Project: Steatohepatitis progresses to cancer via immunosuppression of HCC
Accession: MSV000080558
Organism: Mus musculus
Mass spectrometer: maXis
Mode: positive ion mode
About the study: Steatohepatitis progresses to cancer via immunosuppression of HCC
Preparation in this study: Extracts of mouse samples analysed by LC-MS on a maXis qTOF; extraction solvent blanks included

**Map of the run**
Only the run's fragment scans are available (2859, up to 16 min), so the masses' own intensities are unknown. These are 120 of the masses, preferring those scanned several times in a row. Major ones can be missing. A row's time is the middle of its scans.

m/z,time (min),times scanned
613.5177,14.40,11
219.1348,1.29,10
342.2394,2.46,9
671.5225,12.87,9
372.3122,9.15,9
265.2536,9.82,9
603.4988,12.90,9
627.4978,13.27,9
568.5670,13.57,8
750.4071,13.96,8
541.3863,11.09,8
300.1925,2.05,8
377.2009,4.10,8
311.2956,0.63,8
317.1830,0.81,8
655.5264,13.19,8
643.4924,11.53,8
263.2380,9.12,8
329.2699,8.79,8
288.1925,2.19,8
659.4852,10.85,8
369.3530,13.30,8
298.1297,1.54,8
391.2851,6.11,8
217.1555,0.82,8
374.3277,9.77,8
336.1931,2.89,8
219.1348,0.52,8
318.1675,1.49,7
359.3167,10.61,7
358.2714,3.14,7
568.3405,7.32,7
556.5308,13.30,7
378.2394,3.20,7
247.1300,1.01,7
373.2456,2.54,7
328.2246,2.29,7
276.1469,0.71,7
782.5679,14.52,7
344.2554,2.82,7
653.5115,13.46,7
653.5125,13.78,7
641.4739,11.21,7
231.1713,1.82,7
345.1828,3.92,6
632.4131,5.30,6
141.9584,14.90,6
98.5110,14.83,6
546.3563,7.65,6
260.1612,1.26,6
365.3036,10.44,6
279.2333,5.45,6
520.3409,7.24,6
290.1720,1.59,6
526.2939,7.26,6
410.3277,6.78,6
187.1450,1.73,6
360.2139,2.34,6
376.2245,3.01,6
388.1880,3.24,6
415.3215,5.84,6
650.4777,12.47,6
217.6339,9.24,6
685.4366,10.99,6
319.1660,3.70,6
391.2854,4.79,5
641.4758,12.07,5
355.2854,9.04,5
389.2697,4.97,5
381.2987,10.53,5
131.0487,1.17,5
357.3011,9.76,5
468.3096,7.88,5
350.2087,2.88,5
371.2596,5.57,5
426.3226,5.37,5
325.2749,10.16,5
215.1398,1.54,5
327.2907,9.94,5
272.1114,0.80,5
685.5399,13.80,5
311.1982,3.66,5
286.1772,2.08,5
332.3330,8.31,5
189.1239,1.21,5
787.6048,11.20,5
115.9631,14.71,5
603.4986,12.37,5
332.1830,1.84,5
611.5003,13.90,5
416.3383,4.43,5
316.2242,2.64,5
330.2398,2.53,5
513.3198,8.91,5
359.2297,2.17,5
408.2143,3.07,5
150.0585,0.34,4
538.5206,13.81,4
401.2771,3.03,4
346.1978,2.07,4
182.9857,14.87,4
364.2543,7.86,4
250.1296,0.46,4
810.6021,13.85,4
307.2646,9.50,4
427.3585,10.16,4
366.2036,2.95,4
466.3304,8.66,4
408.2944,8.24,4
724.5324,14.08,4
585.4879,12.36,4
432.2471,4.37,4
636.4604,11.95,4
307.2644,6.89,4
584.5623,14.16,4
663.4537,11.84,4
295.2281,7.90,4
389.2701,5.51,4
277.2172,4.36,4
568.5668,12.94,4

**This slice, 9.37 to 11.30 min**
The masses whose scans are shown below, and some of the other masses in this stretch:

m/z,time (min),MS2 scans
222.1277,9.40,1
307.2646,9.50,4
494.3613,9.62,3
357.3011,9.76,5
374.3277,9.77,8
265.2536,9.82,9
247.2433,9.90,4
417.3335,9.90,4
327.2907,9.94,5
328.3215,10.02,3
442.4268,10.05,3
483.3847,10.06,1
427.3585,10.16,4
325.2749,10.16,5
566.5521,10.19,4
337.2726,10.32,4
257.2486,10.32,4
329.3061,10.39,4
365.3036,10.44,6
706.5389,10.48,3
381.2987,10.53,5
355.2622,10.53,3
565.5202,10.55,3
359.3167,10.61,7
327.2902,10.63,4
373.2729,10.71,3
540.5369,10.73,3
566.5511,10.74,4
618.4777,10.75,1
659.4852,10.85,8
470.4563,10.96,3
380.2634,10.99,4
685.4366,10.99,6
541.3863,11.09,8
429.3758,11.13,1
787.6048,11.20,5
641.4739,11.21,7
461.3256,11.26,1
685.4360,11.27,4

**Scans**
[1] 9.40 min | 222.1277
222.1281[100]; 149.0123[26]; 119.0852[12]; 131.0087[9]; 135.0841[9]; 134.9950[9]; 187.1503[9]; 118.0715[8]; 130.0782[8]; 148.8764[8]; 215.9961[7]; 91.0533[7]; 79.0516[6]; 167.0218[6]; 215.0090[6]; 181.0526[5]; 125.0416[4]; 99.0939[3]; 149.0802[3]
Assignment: Small ions: 91.0533 C7H7+. No confident formula. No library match.

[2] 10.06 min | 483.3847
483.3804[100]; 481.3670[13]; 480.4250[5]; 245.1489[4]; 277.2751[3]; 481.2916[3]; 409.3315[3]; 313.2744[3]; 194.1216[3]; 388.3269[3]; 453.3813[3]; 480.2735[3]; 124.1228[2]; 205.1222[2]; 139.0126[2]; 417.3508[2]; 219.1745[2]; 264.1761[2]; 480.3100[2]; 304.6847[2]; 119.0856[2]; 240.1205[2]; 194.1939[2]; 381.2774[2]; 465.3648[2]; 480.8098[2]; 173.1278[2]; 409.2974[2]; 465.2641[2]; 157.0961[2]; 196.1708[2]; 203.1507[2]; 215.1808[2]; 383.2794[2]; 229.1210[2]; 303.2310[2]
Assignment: Ion formula probably C32H51O3+.

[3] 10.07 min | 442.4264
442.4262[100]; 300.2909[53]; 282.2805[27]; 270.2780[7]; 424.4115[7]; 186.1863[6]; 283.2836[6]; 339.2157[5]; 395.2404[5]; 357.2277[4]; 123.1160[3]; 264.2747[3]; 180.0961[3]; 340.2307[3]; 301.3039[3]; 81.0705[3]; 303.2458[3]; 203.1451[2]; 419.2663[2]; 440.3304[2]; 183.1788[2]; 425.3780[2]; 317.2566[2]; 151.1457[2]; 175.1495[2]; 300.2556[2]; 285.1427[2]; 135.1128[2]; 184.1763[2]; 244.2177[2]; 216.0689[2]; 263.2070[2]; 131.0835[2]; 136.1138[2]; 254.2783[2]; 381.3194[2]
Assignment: Ion formula probably C27H56NO3+.

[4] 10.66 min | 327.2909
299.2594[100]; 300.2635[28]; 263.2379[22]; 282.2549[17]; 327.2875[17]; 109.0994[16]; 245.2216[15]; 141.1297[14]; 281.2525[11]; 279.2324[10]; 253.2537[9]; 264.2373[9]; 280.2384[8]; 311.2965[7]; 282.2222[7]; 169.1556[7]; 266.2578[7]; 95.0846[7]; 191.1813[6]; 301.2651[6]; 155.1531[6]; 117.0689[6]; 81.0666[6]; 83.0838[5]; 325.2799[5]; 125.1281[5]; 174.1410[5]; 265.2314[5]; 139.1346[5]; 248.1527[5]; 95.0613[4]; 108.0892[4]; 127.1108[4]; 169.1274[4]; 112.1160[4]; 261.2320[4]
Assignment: Ion formula probably C20H39O3+. This scan alone may not settle the call.

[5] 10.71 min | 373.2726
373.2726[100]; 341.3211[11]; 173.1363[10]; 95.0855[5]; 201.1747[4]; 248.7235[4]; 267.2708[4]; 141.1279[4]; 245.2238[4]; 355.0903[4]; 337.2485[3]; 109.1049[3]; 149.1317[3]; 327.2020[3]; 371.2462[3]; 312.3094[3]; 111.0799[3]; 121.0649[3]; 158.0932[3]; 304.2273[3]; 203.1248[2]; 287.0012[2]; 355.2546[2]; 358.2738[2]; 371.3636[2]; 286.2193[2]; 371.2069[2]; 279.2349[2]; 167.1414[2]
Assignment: Ion formula probably C24H37O3+. This scan alone may not settle the call.

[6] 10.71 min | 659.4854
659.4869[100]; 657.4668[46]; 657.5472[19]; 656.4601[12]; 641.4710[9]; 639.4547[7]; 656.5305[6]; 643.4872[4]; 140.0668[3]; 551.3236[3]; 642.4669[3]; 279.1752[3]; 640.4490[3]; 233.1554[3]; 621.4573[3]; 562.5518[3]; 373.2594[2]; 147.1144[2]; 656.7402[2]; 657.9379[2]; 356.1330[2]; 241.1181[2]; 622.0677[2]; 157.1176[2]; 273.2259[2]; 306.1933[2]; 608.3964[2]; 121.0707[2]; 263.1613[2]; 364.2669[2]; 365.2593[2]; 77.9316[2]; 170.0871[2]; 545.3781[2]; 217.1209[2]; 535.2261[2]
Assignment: Ion formula probably C40H67O7+. This scan alone may not settle the call.

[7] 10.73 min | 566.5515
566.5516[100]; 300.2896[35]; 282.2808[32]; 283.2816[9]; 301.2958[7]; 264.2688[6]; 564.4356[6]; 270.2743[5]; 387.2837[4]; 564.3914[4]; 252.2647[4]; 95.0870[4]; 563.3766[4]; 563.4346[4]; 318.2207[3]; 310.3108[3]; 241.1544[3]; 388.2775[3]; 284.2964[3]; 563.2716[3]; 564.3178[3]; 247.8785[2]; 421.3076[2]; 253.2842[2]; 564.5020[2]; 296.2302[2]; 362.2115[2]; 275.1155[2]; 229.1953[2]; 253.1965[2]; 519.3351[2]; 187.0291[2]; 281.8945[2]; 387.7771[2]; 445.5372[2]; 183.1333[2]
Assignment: Tentatively CCCCCCCCCCCCCCCCCC(=O)NCCCCCCCCCCCCCCCCCC(=O)O or a related isomer (C36H71NO3, [M+H]+).

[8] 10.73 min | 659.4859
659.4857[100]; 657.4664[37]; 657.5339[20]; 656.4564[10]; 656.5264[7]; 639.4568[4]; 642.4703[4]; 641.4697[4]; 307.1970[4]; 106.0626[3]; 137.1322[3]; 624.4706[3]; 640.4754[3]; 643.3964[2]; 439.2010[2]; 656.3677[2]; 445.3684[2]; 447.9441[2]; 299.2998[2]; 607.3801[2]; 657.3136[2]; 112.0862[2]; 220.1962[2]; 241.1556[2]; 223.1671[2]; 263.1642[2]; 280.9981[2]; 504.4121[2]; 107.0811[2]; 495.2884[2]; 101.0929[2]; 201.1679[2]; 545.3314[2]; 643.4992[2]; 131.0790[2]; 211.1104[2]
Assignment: Ion formula probably C40H67O7+. This scan alone may not settle the call.

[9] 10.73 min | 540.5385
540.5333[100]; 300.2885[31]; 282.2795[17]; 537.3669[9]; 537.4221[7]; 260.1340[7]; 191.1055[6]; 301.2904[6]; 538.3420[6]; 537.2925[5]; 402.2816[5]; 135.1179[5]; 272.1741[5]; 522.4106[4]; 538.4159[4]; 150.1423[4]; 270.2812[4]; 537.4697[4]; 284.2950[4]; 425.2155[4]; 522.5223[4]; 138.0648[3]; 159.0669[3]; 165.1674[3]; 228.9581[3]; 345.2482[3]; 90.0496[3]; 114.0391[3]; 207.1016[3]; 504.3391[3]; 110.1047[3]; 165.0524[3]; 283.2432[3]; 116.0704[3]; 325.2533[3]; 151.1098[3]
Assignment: Ion formula probably C34H70NO3+. This scan alone may not settle the call.

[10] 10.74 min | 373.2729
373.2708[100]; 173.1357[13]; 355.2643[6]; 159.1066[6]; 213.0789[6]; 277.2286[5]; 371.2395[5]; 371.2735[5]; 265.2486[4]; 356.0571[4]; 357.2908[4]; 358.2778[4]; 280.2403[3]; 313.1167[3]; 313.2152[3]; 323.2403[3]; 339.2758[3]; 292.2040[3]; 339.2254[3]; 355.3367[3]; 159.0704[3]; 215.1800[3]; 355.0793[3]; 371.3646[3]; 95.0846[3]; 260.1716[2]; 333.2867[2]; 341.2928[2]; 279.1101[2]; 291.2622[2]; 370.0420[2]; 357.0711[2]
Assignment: Ion formula probably C24H37O3+. This scan alone may not settle the call.

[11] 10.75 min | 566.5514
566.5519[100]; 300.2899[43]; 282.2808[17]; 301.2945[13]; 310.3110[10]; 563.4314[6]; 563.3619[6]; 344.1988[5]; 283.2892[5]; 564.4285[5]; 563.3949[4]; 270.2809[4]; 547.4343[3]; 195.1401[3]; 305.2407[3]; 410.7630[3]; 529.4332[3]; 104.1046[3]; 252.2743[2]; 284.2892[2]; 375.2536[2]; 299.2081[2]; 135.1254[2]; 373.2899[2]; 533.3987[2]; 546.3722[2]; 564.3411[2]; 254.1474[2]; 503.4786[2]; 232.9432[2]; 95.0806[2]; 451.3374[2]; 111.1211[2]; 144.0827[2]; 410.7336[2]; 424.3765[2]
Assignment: Ion formula C36H72NO3+; adduct and structure open.

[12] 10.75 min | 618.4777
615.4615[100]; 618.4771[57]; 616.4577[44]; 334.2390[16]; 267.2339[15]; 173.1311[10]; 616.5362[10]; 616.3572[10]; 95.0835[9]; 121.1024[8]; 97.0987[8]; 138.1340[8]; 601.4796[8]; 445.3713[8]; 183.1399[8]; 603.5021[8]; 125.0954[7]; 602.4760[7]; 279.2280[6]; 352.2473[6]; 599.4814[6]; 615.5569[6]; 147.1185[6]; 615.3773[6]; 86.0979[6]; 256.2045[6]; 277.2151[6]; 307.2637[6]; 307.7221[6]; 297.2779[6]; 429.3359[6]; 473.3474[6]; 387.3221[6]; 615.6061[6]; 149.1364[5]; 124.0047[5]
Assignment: Ion formula probably C34H68NO6S+.

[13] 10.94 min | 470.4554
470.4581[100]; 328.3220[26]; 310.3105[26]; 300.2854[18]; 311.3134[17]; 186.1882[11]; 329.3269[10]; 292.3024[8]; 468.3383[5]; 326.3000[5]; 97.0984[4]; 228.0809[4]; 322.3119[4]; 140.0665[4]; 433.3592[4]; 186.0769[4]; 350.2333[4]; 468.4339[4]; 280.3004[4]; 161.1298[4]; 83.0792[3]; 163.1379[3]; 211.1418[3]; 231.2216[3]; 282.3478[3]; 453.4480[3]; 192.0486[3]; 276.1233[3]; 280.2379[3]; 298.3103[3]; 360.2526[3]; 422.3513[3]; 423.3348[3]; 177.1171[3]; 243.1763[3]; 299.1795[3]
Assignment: Ion formula probably C29H60NO3+. This scan alone may not settle the call.

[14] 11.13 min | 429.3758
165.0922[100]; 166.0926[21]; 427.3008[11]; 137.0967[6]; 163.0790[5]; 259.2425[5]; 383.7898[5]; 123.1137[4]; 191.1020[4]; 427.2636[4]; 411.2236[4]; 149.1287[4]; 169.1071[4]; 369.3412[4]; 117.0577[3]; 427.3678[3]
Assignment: Ion formula probably C29H49O2+. This scan alone may not settle the call.

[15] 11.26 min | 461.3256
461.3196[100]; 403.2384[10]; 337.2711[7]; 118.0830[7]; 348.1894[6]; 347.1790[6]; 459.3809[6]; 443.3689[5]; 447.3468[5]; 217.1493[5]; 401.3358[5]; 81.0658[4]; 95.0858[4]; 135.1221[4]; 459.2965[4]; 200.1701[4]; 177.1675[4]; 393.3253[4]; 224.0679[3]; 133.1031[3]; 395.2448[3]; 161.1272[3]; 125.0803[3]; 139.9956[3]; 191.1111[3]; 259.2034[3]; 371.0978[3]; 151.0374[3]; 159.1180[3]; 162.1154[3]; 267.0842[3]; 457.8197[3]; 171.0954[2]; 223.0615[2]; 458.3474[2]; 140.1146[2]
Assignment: Ion formula probably C26H46NaO5+. Another ion of the same compound would help confirm this.

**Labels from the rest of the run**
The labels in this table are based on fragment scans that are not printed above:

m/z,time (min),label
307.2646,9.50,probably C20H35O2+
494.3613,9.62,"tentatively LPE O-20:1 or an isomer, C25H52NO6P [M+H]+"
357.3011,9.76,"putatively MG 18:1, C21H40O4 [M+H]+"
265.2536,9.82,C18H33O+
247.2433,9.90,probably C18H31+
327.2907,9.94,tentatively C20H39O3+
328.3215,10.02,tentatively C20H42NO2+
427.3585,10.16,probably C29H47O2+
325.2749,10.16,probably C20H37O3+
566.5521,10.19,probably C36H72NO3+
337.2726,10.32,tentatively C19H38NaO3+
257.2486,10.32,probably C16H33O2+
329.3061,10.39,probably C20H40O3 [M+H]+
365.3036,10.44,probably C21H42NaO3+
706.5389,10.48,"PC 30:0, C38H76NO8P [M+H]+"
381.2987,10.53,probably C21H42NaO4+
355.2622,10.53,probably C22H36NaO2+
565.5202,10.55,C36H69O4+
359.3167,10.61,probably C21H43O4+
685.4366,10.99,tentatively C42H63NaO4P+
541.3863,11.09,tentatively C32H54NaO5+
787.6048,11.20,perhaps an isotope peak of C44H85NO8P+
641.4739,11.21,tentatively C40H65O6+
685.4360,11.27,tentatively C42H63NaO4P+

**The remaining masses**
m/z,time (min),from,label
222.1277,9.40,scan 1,unknown
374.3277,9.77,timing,probably [M+NH4]+ of the molecule that gives 357.3011 (putatively MG 18:1)
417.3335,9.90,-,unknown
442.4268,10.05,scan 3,tentatively C27H56NO3+
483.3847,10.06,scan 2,tentatively C32H51O3+
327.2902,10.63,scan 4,tentatively C20H39O3+
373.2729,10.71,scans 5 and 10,tentatively C24H37O3+
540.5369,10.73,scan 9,tentatively C34H70NO3+
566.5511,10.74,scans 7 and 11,"tentatively CCCCCCCCCCCCCCCCCC(=O)NCCCCCCCCCCCCCCCCCC(=O)O or an isomer, C36H71NO3 [M+H]+"
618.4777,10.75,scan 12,tentatively C34H68NO6S+
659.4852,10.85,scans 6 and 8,tentatively C40H67O7+
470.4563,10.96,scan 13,tentatively C29H60NO3+
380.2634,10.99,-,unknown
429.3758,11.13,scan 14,tentatively C29H49O2+
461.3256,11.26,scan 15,tentatively C26H46NaO5+

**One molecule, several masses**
- At 9.76 min, 2 masses probably come from one molecule, putatively MG 18:1 (C21H40O4): 357.3011 [M+H]+ and 374.3277 [M+NH4]+.